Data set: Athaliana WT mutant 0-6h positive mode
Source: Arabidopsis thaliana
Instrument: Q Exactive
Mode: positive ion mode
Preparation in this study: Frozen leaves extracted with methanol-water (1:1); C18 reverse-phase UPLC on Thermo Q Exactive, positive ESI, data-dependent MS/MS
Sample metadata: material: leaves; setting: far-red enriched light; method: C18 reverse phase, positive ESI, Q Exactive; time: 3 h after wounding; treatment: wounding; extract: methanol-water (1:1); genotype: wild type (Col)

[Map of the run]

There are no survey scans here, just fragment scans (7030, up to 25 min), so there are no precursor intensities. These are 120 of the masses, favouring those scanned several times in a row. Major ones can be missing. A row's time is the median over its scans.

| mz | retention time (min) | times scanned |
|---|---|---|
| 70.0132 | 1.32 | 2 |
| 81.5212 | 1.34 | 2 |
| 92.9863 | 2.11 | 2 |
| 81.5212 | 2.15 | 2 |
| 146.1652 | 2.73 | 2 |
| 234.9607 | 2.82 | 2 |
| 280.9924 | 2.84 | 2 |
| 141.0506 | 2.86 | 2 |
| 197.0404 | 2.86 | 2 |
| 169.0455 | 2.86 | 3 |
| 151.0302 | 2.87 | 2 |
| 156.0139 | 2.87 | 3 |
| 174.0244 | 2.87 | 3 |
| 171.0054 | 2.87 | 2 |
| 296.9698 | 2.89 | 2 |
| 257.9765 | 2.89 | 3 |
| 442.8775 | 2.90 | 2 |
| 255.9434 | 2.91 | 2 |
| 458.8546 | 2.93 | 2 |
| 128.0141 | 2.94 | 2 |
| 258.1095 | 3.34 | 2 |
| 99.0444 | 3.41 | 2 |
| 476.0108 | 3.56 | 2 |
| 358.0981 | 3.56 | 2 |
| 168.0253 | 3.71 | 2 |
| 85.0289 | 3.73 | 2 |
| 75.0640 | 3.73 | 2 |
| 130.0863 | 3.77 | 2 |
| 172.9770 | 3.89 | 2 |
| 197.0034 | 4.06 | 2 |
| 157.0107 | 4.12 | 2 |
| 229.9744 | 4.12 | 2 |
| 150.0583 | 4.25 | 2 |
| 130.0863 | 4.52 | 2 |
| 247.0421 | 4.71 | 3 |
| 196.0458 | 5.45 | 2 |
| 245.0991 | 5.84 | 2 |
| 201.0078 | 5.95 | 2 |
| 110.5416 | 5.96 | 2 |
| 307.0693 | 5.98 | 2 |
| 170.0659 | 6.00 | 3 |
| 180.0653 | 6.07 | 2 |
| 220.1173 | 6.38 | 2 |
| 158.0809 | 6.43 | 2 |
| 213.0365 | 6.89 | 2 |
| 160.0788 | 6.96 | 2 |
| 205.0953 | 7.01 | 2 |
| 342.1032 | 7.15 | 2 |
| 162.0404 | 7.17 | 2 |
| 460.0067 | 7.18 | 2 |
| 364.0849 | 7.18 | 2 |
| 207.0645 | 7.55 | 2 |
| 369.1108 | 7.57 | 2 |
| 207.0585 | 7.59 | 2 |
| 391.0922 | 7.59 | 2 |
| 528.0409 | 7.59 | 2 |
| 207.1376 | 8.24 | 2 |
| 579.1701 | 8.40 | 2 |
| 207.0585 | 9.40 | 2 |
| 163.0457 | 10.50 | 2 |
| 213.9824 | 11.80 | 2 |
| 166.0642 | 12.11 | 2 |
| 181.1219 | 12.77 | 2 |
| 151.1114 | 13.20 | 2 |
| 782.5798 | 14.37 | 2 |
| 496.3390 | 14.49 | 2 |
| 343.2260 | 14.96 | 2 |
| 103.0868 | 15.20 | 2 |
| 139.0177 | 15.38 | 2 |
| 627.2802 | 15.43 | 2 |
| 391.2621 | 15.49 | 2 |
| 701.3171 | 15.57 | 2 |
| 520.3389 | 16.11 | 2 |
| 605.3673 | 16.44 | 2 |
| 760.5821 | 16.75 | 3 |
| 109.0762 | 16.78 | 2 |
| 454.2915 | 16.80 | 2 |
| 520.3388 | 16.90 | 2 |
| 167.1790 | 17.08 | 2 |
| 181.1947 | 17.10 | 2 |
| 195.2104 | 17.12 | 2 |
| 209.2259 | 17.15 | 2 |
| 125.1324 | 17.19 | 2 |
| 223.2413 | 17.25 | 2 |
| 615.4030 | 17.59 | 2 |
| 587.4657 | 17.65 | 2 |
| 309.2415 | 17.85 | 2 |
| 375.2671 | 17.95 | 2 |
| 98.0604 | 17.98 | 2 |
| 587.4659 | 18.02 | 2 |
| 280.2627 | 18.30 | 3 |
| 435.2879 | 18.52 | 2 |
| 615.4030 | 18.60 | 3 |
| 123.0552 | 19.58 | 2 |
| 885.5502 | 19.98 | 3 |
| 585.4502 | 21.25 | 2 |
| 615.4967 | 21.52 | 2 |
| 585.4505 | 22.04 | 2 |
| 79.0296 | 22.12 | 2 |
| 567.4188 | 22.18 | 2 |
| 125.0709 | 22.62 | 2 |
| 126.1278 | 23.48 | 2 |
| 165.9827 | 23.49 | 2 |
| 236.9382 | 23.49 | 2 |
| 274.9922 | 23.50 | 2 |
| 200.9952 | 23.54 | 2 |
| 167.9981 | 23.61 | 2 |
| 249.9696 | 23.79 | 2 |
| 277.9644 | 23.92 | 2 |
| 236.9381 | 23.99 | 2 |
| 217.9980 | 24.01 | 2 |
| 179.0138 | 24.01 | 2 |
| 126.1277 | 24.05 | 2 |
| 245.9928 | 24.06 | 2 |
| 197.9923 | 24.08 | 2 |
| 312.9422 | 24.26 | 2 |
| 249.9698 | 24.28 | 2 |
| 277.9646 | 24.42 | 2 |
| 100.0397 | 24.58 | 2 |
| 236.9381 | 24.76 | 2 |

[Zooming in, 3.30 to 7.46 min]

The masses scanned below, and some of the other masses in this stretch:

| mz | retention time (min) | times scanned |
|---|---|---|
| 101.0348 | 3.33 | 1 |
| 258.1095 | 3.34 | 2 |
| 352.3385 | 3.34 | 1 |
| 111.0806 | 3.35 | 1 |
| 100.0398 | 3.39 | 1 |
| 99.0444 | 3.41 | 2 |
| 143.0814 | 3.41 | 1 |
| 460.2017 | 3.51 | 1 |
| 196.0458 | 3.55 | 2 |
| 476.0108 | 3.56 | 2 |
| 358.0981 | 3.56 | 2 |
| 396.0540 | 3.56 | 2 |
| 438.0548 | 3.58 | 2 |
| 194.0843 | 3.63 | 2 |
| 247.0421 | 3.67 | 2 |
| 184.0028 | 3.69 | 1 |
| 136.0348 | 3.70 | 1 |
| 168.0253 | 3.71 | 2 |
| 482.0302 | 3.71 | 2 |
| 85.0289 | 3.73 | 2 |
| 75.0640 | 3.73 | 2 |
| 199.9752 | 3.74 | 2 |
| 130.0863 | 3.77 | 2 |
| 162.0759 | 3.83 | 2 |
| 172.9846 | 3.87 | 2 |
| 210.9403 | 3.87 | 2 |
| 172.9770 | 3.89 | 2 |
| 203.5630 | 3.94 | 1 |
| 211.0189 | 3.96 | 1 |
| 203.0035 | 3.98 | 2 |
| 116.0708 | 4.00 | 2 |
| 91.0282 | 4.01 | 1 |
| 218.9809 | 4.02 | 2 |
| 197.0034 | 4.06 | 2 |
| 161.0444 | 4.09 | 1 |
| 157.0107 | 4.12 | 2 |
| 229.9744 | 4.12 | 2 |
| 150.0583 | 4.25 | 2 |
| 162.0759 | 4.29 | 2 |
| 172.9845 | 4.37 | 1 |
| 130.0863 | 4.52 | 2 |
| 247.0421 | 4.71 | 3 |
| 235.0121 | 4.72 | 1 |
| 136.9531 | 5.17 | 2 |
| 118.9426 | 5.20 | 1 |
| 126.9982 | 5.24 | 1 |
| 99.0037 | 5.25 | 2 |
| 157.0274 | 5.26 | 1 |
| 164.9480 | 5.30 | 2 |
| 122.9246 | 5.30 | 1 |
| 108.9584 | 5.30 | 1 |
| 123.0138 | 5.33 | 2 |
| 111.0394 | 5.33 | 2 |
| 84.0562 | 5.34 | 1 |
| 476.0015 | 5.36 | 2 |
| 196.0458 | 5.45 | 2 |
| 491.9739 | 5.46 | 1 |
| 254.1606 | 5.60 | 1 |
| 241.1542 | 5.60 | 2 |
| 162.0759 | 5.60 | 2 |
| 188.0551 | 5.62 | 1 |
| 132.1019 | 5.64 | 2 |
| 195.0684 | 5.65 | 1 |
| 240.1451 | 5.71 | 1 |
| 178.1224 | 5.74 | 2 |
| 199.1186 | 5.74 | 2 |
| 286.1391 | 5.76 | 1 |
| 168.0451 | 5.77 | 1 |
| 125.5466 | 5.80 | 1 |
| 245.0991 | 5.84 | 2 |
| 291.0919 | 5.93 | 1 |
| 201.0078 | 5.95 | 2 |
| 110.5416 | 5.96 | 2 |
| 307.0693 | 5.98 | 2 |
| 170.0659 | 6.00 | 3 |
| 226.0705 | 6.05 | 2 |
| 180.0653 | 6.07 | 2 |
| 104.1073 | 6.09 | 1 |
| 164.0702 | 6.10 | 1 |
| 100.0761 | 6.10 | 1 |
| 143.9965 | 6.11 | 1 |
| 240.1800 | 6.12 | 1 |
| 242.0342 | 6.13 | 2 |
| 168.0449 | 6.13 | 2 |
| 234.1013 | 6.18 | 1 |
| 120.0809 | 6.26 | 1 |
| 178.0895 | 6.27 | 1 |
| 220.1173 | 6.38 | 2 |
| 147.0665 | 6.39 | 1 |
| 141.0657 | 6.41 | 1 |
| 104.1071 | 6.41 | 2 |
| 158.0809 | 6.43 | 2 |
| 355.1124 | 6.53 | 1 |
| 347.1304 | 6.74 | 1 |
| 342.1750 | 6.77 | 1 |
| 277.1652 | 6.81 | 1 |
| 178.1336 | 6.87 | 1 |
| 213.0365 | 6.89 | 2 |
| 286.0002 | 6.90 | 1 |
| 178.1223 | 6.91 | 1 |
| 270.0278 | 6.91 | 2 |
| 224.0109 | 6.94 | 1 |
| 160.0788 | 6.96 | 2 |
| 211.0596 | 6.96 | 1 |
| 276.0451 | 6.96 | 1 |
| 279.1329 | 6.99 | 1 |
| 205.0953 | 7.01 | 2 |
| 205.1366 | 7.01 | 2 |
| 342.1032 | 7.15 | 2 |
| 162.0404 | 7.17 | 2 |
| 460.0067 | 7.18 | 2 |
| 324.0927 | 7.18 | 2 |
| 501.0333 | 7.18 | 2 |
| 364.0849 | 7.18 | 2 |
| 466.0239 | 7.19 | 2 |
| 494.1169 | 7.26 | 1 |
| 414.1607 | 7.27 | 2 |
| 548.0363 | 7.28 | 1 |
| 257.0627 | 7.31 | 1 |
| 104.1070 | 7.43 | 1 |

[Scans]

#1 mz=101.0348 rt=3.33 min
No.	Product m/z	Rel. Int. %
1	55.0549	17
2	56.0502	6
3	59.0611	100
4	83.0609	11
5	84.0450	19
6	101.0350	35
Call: No annotation.

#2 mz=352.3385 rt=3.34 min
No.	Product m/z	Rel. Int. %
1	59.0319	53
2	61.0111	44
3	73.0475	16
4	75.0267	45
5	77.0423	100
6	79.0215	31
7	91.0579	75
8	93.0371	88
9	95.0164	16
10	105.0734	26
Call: Unknown.

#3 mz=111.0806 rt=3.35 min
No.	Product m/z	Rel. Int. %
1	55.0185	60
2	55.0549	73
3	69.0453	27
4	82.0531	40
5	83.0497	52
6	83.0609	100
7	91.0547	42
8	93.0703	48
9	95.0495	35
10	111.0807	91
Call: Likely formula C7H10O ([M+H]+, ion C7H11O+).
Assigned peaks:
  55.0185 C3H3O+ loss of C4H8
  55.0549 C4H7+ loss of C3H4O
  83.0497 C5H7O+ loss of C2H4
  93.0703 C7H9+ loss of H2O
  95.0495 C6H7O+ loss of CH4
  111.0807 C7H11O+ (precursor)

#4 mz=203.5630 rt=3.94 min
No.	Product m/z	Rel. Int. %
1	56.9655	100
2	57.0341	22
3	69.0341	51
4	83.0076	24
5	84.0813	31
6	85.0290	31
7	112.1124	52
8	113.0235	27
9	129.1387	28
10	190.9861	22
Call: Unassigned.

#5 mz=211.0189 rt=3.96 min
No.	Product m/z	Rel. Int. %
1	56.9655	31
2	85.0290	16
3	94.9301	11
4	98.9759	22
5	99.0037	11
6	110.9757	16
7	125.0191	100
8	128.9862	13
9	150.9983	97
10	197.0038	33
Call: Precursor loses C2H4O2 to 150.9983, C3H2O3 to 125.0191. Low-mass fragments fit 85.0290 C4H5O2+. Candidate ion formulas, none certain: C6H12O4PS+ 0.11.

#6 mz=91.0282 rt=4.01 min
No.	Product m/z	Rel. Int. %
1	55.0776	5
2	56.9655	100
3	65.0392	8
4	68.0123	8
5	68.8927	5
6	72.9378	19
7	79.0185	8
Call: No annotation.

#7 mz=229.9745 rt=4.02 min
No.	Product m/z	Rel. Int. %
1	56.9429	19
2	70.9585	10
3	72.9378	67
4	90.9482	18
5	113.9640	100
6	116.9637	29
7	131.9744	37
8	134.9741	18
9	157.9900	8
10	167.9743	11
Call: Reads as inorganic or metal-containing ion.

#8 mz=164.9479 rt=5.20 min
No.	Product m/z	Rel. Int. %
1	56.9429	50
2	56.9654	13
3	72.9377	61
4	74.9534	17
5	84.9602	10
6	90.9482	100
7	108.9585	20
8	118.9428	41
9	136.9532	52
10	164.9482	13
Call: Reads as inorganic or metal-containing ion.

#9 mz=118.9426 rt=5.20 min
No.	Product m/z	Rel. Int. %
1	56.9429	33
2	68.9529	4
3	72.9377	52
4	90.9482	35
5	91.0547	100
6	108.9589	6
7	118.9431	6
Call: Likely iron adduct ion: FeCH3O3+.

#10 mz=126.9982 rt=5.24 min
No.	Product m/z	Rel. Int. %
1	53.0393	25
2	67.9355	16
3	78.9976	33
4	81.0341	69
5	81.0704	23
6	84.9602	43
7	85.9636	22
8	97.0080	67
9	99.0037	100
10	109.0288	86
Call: Precursor loses CO to 99.0037.

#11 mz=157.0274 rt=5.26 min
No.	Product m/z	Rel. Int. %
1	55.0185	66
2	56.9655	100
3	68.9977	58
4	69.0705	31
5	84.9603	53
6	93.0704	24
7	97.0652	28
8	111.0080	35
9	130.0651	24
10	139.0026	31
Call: Low-mass fragments fit 55.0185 C3H3O+.

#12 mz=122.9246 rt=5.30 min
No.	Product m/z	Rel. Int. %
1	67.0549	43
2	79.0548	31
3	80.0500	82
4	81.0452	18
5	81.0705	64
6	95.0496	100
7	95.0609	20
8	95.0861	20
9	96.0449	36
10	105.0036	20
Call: Unknown.

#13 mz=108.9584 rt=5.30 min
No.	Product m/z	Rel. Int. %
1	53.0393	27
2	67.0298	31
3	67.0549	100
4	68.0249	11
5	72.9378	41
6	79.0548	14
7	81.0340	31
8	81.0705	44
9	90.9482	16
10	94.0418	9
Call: Precursor loses H2O to 90.9482, 2 H2O to 72.9378.

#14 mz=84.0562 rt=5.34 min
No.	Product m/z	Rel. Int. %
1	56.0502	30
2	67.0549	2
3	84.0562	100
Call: Likely formula C3H5N3 ([M+H]+, ion C3H6N3+).

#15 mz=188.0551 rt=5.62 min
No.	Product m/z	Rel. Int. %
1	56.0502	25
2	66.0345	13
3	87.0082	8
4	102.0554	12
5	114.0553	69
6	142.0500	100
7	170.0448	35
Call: The ion is C7H10NO5+.
Assigned peaks:
  56.0502 C3H6N+ loss of C4H4O5
  66.0345 C4H4N+ loss of C3H6O5
  87.0082 C3H3O3+ loss of C4H7NO2
  102.0554 C4H8NO2+ loss of C3H2O3
  114.0553 C5H8NO2+ loss of C2H2O3
  142.0500 C6H8NO3+ loss of CH2O2
  170.0448 C7H8NO4+ loss of H2O

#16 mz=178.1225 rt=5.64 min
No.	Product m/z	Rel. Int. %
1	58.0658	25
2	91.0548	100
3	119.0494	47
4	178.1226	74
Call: The ion is C11H16NO+.
Assigned peaks:
  58.0658 C3H8N+ loss of C8H8O
  91.0548 C7H7+ loss of C4H9NO
  119.0494 C8H7O+ loss of C3H9N
  178.1226 C11H16NO+ (precursor)
Possible structures for C11H16NO [M]+ (probability):
  trimethyl-(2-oxo-1-phenylethyl)azanium, C[N+](C)(C)C(C=O)c1ccccc1: 9%
  (4-formylphenyl)methyl-trimethylazanium, C[N+](C)(C)Cc1ccc(C=O)cc1: 9%
  trimethyl(phenacyl)azanium, C[N+](C)(C)CC(=O)c1ccccc1: 7%
  other: 75%

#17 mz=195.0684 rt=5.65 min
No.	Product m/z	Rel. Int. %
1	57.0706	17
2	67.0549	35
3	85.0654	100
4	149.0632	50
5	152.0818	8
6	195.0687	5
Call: The ion is C7H15O4S+.
Assigned peaks:
  57.0706 C4H9+ loss of C3H6O4S
  67.0549 C5H7+
  85.0654 C5H9O+ loss of C2H6O3S
  149.0632 C6H13O2S+ loss of CH2O2
  195.0687 C7H15O4S+ (precursor)

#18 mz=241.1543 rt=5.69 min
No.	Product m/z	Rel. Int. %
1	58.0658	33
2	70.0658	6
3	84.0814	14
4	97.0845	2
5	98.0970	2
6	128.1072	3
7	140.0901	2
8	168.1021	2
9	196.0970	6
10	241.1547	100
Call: The ion is C12H21N2O3+.
Assigned peaks:
  58.0658 C3H8N+ loss of C9H13NO3
  70.0658 C4H8N+ loss of C8H13NO3
  84.0814 C5H10N+ loss of C7H11NO3
  98.0970 C6H12N+ loss of C6H9NO3
  128.1072 C7H14NO+ loss of C5H7NO2
  168.1021 C9H14NO2+ loss of C3H7NO
  196.0970 C10H14NO3+ loss of C2H7N
  241.1547 C12H21N2O3+ (precursor)

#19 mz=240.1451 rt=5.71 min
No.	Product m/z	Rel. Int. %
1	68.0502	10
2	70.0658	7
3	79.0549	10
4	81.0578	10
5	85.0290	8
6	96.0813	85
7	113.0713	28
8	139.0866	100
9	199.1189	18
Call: The ion is C10H18N5O2+. This ion alone may not settle the call.
Assigned peaks:
  68.0502 C4H6N+ loss of C6H12N4O2
  70.0658 C4H8N+ loss of C6H10N4O2
  79.0549 C6H7+ loss of C4H11N5O2
  85.0290 C4H5O2+ loss of C6H13N5
  96.0813 C6H10N+ loss of C4H8N4O2
  113.0713 C5H9N2O+ loss of C5H9N3O
  139.0866 C7H11N2O+ loss of C3H7N3O
  199.1189 C8H15N4O2+ loss of C2H3N

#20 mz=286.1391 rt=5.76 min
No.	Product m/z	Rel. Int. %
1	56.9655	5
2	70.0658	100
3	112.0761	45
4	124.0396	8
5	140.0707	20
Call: Likely formula C12H19N3O5 ([M+H]+, ion C12H20N3O5+). Likely class: Carboxylic acids and derivatives.
Assigned peaks:
  70.0658 C4H8N+
  112.0761 C6H10NO+ loss of C6H10N2O4
  124.0396 C6H6NO2+ loss of C6H14N2O3
  140.0707 C7H10NO2+ loss of C5H10N2O3
Possible structures for C12H19N3O5 [M+H]+ (probability):
  CC(=O)N1CCCC1C(=O)NC(CCC(N)=O)C(=O)O (in silico): 15%
  other: 85%

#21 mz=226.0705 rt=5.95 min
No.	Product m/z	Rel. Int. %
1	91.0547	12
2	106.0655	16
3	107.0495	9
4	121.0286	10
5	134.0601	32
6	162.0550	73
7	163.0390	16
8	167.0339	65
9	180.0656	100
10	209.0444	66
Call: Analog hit: dopa | NC(Cc1ccc(O)c(O)c1)C(=O)O | [M+H]+ | delta +27.9949 | +CO. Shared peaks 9, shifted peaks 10. That gives C10H11NO5 ([M+H]+). The link is tentative.
Assigned peaks:
  91.0547 C7H7+ loss of C3H5NO5
  106.0655 C7H8N+ loss of C3H4O5
  107.0495 C7H7O+ loss of C3H5NO4
  121.0286 C7H5O2+ loss of C3H7NO3
  134.0601 C8H8NO+ loss of C2H4O4
  162.0550 C9H8NO2+ loss of CH2O2 + H2O
  163.0390 C9H7O3+ loss of CH5NO2
  167.0339 C8H7O4+ loss of C2H5NO
  180.0656 C9H10NO3+ loss of CH2O2
  209.0444 C10H9O5+ loss of NH3

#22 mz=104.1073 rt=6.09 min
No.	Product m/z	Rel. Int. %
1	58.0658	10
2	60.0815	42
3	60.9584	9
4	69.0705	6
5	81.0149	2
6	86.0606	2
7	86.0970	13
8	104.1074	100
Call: The ion is C5H14NO+.
Assigned peaks:
  58.0658 C3H8N+ loss of C2H6O
  60.0815 C3H10N+ loss of C2H4O
  69.0705 C5H9+ loss of H2O + NH3
  86.0970 C5H12N+ loss of H2O
  104.1074 C5H14NO+ (precursor)

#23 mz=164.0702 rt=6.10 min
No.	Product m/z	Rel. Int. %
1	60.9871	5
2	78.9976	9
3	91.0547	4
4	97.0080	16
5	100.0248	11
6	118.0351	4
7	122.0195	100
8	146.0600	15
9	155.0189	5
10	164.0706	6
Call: Tentative composition C9H10NO2+. Some main peaks are unassigned, so the spectrum may be mixed.

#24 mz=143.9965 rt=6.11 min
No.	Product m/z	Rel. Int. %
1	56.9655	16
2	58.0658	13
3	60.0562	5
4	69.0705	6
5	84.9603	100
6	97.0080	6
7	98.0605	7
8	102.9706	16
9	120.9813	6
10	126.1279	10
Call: Reads as inorganic or metal-containing ion.

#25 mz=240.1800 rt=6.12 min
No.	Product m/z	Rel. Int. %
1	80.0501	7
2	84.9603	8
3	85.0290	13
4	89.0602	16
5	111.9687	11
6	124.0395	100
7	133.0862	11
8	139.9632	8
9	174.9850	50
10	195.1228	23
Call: Tentative composition C10H26NO5+. This scan alone may not settle the call.

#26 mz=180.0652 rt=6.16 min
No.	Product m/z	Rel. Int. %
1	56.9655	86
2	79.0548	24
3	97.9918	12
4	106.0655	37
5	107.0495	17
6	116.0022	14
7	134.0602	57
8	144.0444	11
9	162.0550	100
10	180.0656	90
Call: The ion is C9H10NO3+. Possibly formed in the source.
Assigned peaks:
  79.0548 C6H7+ loss of C3H3NO3
  106.0655 C7H8N+ loss of C2H2O3
  107.0495 C7H7O+ loss of C2H3NO2
  134.0602 C8H8NO+ loss of CH2O2
  144.0444 C9H6NO+ loss of 2 H2O
  162.0550 C9H8NO2+ loss of H2O
  180.0656 C9H10NO3+ (precursor)

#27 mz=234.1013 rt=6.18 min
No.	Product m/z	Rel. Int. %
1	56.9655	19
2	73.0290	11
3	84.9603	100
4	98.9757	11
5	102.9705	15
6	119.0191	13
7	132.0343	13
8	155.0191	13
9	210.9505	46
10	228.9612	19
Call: Low-mass fragments fit 73.0290 C3H5O2+.

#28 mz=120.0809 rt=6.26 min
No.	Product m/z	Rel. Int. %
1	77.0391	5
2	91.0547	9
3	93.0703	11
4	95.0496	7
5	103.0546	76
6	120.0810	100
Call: The ion is C8H10N+.
Assigned peaks:
  77.0391 C6H5+ loss of C2H5N
  91.0547 C7H7+ loss of CH3N
  93.0703 C7H9+ loss of HCN
  103.0546 C8H7+ loss of NH3
  120.0810 C8H10N+ (precursor)

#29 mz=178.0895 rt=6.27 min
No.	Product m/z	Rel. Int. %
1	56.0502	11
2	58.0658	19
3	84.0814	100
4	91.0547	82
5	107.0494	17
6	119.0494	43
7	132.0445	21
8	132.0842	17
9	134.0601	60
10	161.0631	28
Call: Likely formula C7H15NO2S ([M+H]+, ion C7H16NO2S+). Likely class: Carboxylic acids and derivatives.
Assigned peaks:
  56.0502 C3H6N+ loss of C4H10O2S
  58.0658 C3H8N+ loss of C4H8O2S
  84.0814 C5H10N+ loss of C2H6O2S
  91.0547 C7H7+
  132.0842 C6H14NS+ loss of CH2O2
  161.0631 C7H13O2S+ loss of NH3
Possible structures for C7H15NO2S [M+H]+ (probability):
  Dihomomethionine, CSCCCCC(N)C(=O)O: 20%
  other: 80%

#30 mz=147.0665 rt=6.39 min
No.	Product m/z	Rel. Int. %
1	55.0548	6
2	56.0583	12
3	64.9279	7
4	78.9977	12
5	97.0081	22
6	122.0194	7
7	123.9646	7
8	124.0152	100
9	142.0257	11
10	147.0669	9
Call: The ion is C6H12NOS+. What was isolated is the M+1 isotope of that ion.

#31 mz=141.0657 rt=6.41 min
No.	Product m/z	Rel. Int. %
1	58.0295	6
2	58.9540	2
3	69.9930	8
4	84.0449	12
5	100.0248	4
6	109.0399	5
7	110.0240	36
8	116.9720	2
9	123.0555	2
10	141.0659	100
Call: The ion is C6H9N2O2+.
Assigned peaks:
  58.0295 C2H4NO+ loss of C4H5NO
  69.9930 C2NO2+ loss of C4H9N
  84.0449 C4H6NO+ loss of C2H3NO
  109.0399 C5H5N2O+ loss of CH4O
  110.0240 C5H4NO2+ loss of CH5N
  123.0555 C6H7N2O+ loss of H2O
  141.0659 C6H9N2O2+ (precursor)

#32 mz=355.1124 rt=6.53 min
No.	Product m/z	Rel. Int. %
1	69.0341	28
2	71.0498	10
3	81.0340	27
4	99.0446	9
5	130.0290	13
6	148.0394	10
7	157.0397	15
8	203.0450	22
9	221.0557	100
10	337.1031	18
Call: Likely formula C15H18N2O8 ([M+H]+, ion C15H19N2O8+).
Assigned peaks:
  69.0341 C4H5O+
  71.0498 C4H7O+
  81.0340 C5H5O+
  99.0446 C5H7O2+
  148.0394 C8H6NO2+
  157.0397 C9H5N2O+ loss of C6H14O7
  203.0450 C10H7N2O3+ loss of C5H12O5
  221.0557 C10H9N2O4+ loss of C5H10O4
  337.1031 C15H17N2O7+ loss of H2O

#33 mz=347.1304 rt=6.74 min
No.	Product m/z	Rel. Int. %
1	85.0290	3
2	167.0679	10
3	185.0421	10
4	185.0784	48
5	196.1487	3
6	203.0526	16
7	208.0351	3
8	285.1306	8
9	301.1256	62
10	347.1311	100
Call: Likely formula C13H24O9 ([M+Na]+, ion C13H24NaO9+).
Assigned peaks:
  85.0290 C4H5O2+
  167.0679 C7H12NaO3+ loss of C6H12O6
  185.0421 C6H10NaO5+ loss of C7H14O4
  185.0784 C7H14NaO4+ loss of C6H10O5
  203.0526 C6H12NaO6+ loss of C7H12O3
  285.1306 C12H22NaO6+ loss of CH2O3
  301.1256 C12H22NaO7+ loss of CH2O2
  347.1311 C13H24NaO9+ (precursor)
Possible structures for C13H24O9 [M+Na]+ (probability):
  O=C(O)C(O)CCCCCOC1OC(CO)C(O)C(O)C1O (in silico): 11%
  other: 89%

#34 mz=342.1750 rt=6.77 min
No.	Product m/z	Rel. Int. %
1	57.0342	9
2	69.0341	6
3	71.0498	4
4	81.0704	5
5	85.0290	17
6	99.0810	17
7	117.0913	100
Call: Appears at about the same time as scan 33, and the two masses fit one molecule, C13H24O9, as [M+Na]+ there and [M+NH4]+ here. So this ion is probably C13H28NO9+.
Assigned peaks:
  57.0342 C3H5O+
  69.0341 C4H5O+
  71.0498 C4H7O+
  81.0704 C6H9+
  85.0290 C4H5O2+
  99.0810 C6H11O+
  117.0913 C6H13O2+

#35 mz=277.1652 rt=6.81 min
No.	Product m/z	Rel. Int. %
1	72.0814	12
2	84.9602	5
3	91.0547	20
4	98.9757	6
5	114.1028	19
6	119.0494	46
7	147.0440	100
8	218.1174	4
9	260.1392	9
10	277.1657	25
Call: Coumaroyl agmatine, C14H20N4O2, [M+H]+, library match (level 2). SMILES NC(N)=NCCCCNC(=O)C=Cc1ccc(O)cc1.
Assigned peaks:
  72.0814 C4H10N+
  91.0547 C7H7+ benzyl/tropylium
  114.1028 C5H12N3+ (*CCCCN=C(N)N)
  119.0494 C8H7O+ (*C=Cc1ccc(O)cc1)
  147.0440 C9H7O2+ coumaroyl acylium
  218.1174 C13H16NO2+ (*CCCCNC(=O)C=Cc1ccc(O)cc1)
  260.1392 C14H18N3O2+ loss of NH3
  277.1657 C14H21N4O2+ (precursor)

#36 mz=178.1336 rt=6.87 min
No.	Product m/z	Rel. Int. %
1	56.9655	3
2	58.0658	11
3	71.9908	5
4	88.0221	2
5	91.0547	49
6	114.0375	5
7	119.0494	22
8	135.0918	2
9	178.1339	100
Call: [M+H]+ of C10H15N3; a weak lead is Bethanidine, CN=C(NC)NCc1ccccc1 or something close to it.
Assigned peaks:
  58.0658 C3H8N+ loss of C7H8N2
  91.0547 C7H7+ loss of C3H9N3
  135.0918 C8H11N2+ loss of C2H5N
  178.1339 C10H16N3+ (precursor)
Possible structures for C10H15N3 [M+H]+ (probability):
  Bethanidine, CN=C(NC)NCc1ccccc1: 21%
  other: 79%

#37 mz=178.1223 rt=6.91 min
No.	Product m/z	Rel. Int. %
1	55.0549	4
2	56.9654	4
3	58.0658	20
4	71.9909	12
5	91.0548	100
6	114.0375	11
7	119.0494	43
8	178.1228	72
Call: The ion is C11H16NO+.
Assigned peaks:
  55.0549 C4H7+ loss of C7H9NO
  58.0658 C3H8N+ loss of C8H8O
  91.0548 C7H7+ loss of C4H9NO
  119.0494 C8H7O+ loss of C3H9N
  178.1228 C11H16NO+ (precursor)
Possible structures for C11H16NO [M]+ (probability):
  trimethyl-(2-oxo-1-phenylethyl)azanium, C[N+](C)(C)C(C=O)c1ccccc1: 9%
  (4-formylphenyl)methyl-trimethylazanium, C[N+](C)(C)Cc1ccc(C=O)cc1: 9%
  trimethyl(phenacyl)azanium, C[N+](C)(C)CC(=O)c1ccccc1: 7%
  other: 75%

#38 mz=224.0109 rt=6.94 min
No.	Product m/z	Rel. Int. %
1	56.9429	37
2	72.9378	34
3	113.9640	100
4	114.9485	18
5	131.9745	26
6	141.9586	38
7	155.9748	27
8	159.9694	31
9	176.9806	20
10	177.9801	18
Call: Reads as inorganic or metal-containing ion.

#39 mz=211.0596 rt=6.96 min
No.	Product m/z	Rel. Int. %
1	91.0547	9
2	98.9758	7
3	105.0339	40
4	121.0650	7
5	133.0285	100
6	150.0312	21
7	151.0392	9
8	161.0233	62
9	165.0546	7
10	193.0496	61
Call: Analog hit: IsoFerulic acid | COc1ccc(C=CC(=O)O)cc1O | [M+H]+ | delta +15.9949 | +O. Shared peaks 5, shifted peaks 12. Ion C10H11O5+, neutral C10H10O5. Likely change: an extra oxygen (hydroxylated or oxidized form). The formula is firmer than the structure.
Assigned peaks:
  91.0547 C7H7+ loss of C3H4O5
  105.0339 C7H5O+ loss of C3H6O4
  121.0650 C8H9O+ loss of C2H2O4
  133.0285 C8H5O2+ loss of C2H6O3
  150.0312 C8H6O3+•
  151.0392 C8H7O3+ loss of C2H4O2
  161.0233 C9H5O3+
  165.0546 C9H9O3+ loss of CH2O2
  193.0496 C10H9O4+ loss of H2O

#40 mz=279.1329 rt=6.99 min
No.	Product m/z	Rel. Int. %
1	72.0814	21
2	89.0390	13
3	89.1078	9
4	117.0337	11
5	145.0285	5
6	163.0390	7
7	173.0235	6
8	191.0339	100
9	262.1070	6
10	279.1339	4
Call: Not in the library, but it fragments like Caffeoyl putrescin (NCCCCNC(=O)C=Cc1ccc(O)c(O)c1) offset by +27.9949 = +CO. 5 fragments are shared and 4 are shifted. Likely C14H18N2O4, observed as [M+H]+. The link is tentative.
Assigned peaks:
  72.0814 C4H10N+
  89.0390 C7H5+ loss of C7H14N2O4
  89.1078 C4H13N2+ loss of C10H6O4
  117.0337 C8H5O+ loss of C6H14N2O3
  145.0285 C9H5O2+ loss of C5H14N2O2
  163.0390 C9H7O3+ loss of C5H12N2O
  191.0339 C10H7O4+ loss of C4H12N2
  279.1339 C14H19N2O4+ (precursor)

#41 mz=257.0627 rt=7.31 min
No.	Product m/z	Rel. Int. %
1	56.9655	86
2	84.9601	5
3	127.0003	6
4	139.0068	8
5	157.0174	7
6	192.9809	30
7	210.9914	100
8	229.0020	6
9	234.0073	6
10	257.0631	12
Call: Likely calcium adduct ion: CaC9H17N2O2S+.

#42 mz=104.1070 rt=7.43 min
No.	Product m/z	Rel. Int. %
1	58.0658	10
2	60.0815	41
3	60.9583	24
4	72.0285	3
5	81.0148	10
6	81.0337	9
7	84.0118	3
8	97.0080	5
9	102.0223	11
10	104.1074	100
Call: Tentative composition C5H14NO+. The call may need more than this one scan.

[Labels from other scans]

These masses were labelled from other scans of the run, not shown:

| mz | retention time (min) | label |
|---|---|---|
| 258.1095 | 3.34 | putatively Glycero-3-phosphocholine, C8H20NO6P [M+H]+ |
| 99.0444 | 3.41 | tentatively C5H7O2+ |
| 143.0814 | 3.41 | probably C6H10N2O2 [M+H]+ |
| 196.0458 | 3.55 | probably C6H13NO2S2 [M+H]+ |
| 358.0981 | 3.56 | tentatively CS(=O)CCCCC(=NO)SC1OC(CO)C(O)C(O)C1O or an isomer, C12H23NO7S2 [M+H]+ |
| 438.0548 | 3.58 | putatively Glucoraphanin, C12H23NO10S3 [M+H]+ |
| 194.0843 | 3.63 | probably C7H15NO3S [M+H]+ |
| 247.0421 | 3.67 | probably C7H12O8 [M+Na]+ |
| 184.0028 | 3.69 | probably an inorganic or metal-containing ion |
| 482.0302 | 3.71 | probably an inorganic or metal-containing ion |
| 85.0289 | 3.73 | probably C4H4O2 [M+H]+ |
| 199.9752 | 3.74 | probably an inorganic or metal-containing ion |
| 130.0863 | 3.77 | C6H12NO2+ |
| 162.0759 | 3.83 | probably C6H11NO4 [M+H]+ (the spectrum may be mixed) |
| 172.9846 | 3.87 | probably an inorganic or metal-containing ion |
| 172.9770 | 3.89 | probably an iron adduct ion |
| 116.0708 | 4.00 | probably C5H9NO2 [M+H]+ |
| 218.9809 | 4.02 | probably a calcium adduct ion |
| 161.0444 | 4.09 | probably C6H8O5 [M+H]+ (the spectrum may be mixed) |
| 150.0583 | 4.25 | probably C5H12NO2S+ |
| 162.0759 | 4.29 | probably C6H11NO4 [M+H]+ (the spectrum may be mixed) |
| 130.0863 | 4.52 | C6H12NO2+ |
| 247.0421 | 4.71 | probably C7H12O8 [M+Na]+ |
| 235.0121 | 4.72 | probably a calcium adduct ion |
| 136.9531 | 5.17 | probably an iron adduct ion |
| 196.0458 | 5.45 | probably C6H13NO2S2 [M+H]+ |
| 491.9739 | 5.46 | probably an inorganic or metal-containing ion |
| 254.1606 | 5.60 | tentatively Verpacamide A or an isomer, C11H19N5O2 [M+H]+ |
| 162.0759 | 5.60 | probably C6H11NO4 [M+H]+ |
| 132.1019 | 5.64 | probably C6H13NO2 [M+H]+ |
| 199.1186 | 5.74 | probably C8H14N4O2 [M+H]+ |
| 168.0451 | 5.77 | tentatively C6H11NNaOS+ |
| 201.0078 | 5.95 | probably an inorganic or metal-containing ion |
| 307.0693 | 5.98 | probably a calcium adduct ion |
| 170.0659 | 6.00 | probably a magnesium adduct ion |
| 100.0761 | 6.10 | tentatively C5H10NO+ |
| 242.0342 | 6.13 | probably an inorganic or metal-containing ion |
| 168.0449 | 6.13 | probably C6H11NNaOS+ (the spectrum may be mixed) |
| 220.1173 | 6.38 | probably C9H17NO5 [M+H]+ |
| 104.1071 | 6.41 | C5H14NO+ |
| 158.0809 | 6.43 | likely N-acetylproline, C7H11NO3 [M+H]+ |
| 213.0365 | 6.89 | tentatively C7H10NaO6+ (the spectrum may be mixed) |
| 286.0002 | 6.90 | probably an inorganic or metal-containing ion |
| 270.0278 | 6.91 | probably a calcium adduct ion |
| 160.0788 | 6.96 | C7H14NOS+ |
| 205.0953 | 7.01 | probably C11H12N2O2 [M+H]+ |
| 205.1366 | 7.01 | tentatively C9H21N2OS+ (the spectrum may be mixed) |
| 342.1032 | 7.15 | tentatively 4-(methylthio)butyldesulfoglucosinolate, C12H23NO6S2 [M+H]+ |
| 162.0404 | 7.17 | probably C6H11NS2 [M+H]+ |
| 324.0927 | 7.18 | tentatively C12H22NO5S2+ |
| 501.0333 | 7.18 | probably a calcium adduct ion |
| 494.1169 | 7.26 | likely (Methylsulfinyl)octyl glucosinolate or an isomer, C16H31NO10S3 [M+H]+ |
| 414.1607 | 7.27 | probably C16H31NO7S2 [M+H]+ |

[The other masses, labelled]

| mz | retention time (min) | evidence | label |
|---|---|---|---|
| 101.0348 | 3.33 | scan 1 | unlabelled |
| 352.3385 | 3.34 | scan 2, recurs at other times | unlabelled (perhaps background, or a peak's tail) |
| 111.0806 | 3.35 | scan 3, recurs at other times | probably C7H10O [M+H]+ (perhaps background, or a peak's tail) |
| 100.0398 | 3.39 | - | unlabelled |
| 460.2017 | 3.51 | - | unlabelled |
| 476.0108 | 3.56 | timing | probably [M+K]+ of the molecule that gives 438.0548 (putatively Glucoraphanin) |
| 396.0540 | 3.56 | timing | probably [M+K]+ of the molecule that gives 358.0981 (tentatively CS(=O)CCCCC(=NO)SC1OC(CO)C(O)C(O)C1O or an isomer) |
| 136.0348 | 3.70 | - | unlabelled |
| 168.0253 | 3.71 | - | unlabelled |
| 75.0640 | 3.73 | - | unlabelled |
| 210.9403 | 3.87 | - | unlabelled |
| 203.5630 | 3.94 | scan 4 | unlabelled |
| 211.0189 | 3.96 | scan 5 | unlabelled |
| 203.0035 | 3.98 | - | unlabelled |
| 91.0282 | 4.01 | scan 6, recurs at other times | unlabelled (perhaps background, or a peak's tail) |
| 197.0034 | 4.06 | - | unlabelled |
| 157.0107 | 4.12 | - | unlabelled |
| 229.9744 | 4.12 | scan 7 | probably an inorganic or metal-containing ion |
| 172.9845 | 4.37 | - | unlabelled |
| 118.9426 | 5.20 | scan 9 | probably an iron adduct ion |
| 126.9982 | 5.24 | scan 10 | unlabelled |
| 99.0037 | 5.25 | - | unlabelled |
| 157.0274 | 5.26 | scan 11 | unlabelled |
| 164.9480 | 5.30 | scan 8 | probably an inorganic or metal-containing ion |
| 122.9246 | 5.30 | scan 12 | unlabelled |
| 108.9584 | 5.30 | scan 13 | unlabelled |
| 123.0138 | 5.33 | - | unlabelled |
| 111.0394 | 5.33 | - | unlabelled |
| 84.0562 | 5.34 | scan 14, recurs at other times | probably C3H5N3 [M+H]+ (perhaps background, or a peak's tail) |
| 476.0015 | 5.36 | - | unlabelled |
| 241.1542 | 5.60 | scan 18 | C12H21N2O3+ |
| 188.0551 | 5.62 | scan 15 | C7H10NO5+ |
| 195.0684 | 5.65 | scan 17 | C7H15O4S+ |
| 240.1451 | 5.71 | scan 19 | probably C10H18N5O2+ |
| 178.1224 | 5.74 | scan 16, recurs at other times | C11H16NO+ (perhaps background, or a peak's tail) |
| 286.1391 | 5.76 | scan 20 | probably C12H19N3O5 [M+H]+ |
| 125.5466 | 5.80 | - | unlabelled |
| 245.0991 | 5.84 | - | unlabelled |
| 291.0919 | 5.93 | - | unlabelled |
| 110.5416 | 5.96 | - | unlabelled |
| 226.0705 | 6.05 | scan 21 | probably C10H11NO5 [M+H]+ |
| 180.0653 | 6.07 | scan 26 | C9H10NO3+ |
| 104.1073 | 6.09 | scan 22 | C5H14NO+ |
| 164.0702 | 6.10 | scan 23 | tentatively C9H10NO2+ (the spectrum may be mixed) |
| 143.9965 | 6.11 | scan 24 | probably an inorganic or metal-containing ion |
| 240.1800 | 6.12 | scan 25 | tentatively C10H26NO5+ |
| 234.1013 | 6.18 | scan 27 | unlabelled |
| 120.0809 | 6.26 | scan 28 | C8H10N+ |
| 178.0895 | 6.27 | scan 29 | probably C7H15NO2S [M+H]+ |
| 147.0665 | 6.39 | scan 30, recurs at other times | perhaps an isotope peak of C6H12NOS+ (perhaps background, or a peak's tail) |
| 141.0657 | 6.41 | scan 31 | C6H9N2O2+ |
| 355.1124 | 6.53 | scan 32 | probably C15H18N2O8 [M+H]+ |
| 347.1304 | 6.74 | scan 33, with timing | probably [M+Na]+ of the molecule that gives 342.1750 (C13H24O9) |
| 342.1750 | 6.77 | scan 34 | probably C13H24O9 [M+NH4]+ |
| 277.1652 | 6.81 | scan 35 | putatively Coumaroyl agmatine, C14H20N4O2 [M+H]+ |
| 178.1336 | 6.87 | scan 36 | tentatively Bethanidine or an isomer, C10H15N3 [M+H]+ |
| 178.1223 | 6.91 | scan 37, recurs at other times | C11H16NO+ (perhaps background, or a peak's tail) |
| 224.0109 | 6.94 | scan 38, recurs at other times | probably an inorganic or metal-containing ion (perhaps background, or a peak's tail) |
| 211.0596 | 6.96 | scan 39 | probably C10H10O5 [M+H]+ |
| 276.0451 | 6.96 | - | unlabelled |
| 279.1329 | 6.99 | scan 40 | probably C14H18N2O4 [M+H]+ |
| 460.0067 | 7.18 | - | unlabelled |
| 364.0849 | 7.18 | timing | probably [M+Na]+ of the molecule that gives 342.1032 (tentatively 4-(methylthio)butyldesulfoglucosinolate) |
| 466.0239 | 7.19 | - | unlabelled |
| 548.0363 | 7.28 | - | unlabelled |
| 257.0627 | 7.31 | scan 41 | probably a calcium adduct ion |
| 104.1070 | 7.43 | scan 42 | tentatively C5H14NO+ |

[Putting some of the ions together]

- At 3.56 min, 2 masses probably come from one molecule, tentatively CS(=O)CCCCC(=NO)SC1OC(CO)C(O)C(O)C1O or an isomer (C12H23NO7S2): 358.0981 [M+H]+ and 396.0540 [M+K]+.
- At 3.58 min, 2 masses probably come from one molecule, putatively Glucoraphanin (C12H23NO10S3): 438.0548 [M+H]+ and 476.0108 [M+K]+.
- At 6.77 min, 2 masses probably come from one molecule, C13H24O9: 342.1750 [M+NH4]+ and 347.1304 [M+Na]+.
- At 7.15 min, 2 masses probably come from one molecule, tentatively 4-(methylthio)butyldesulfoglucosinolate (C12H23NO6S2): 342.1032 [M+H]+ and 364.0849 [M+Na]+.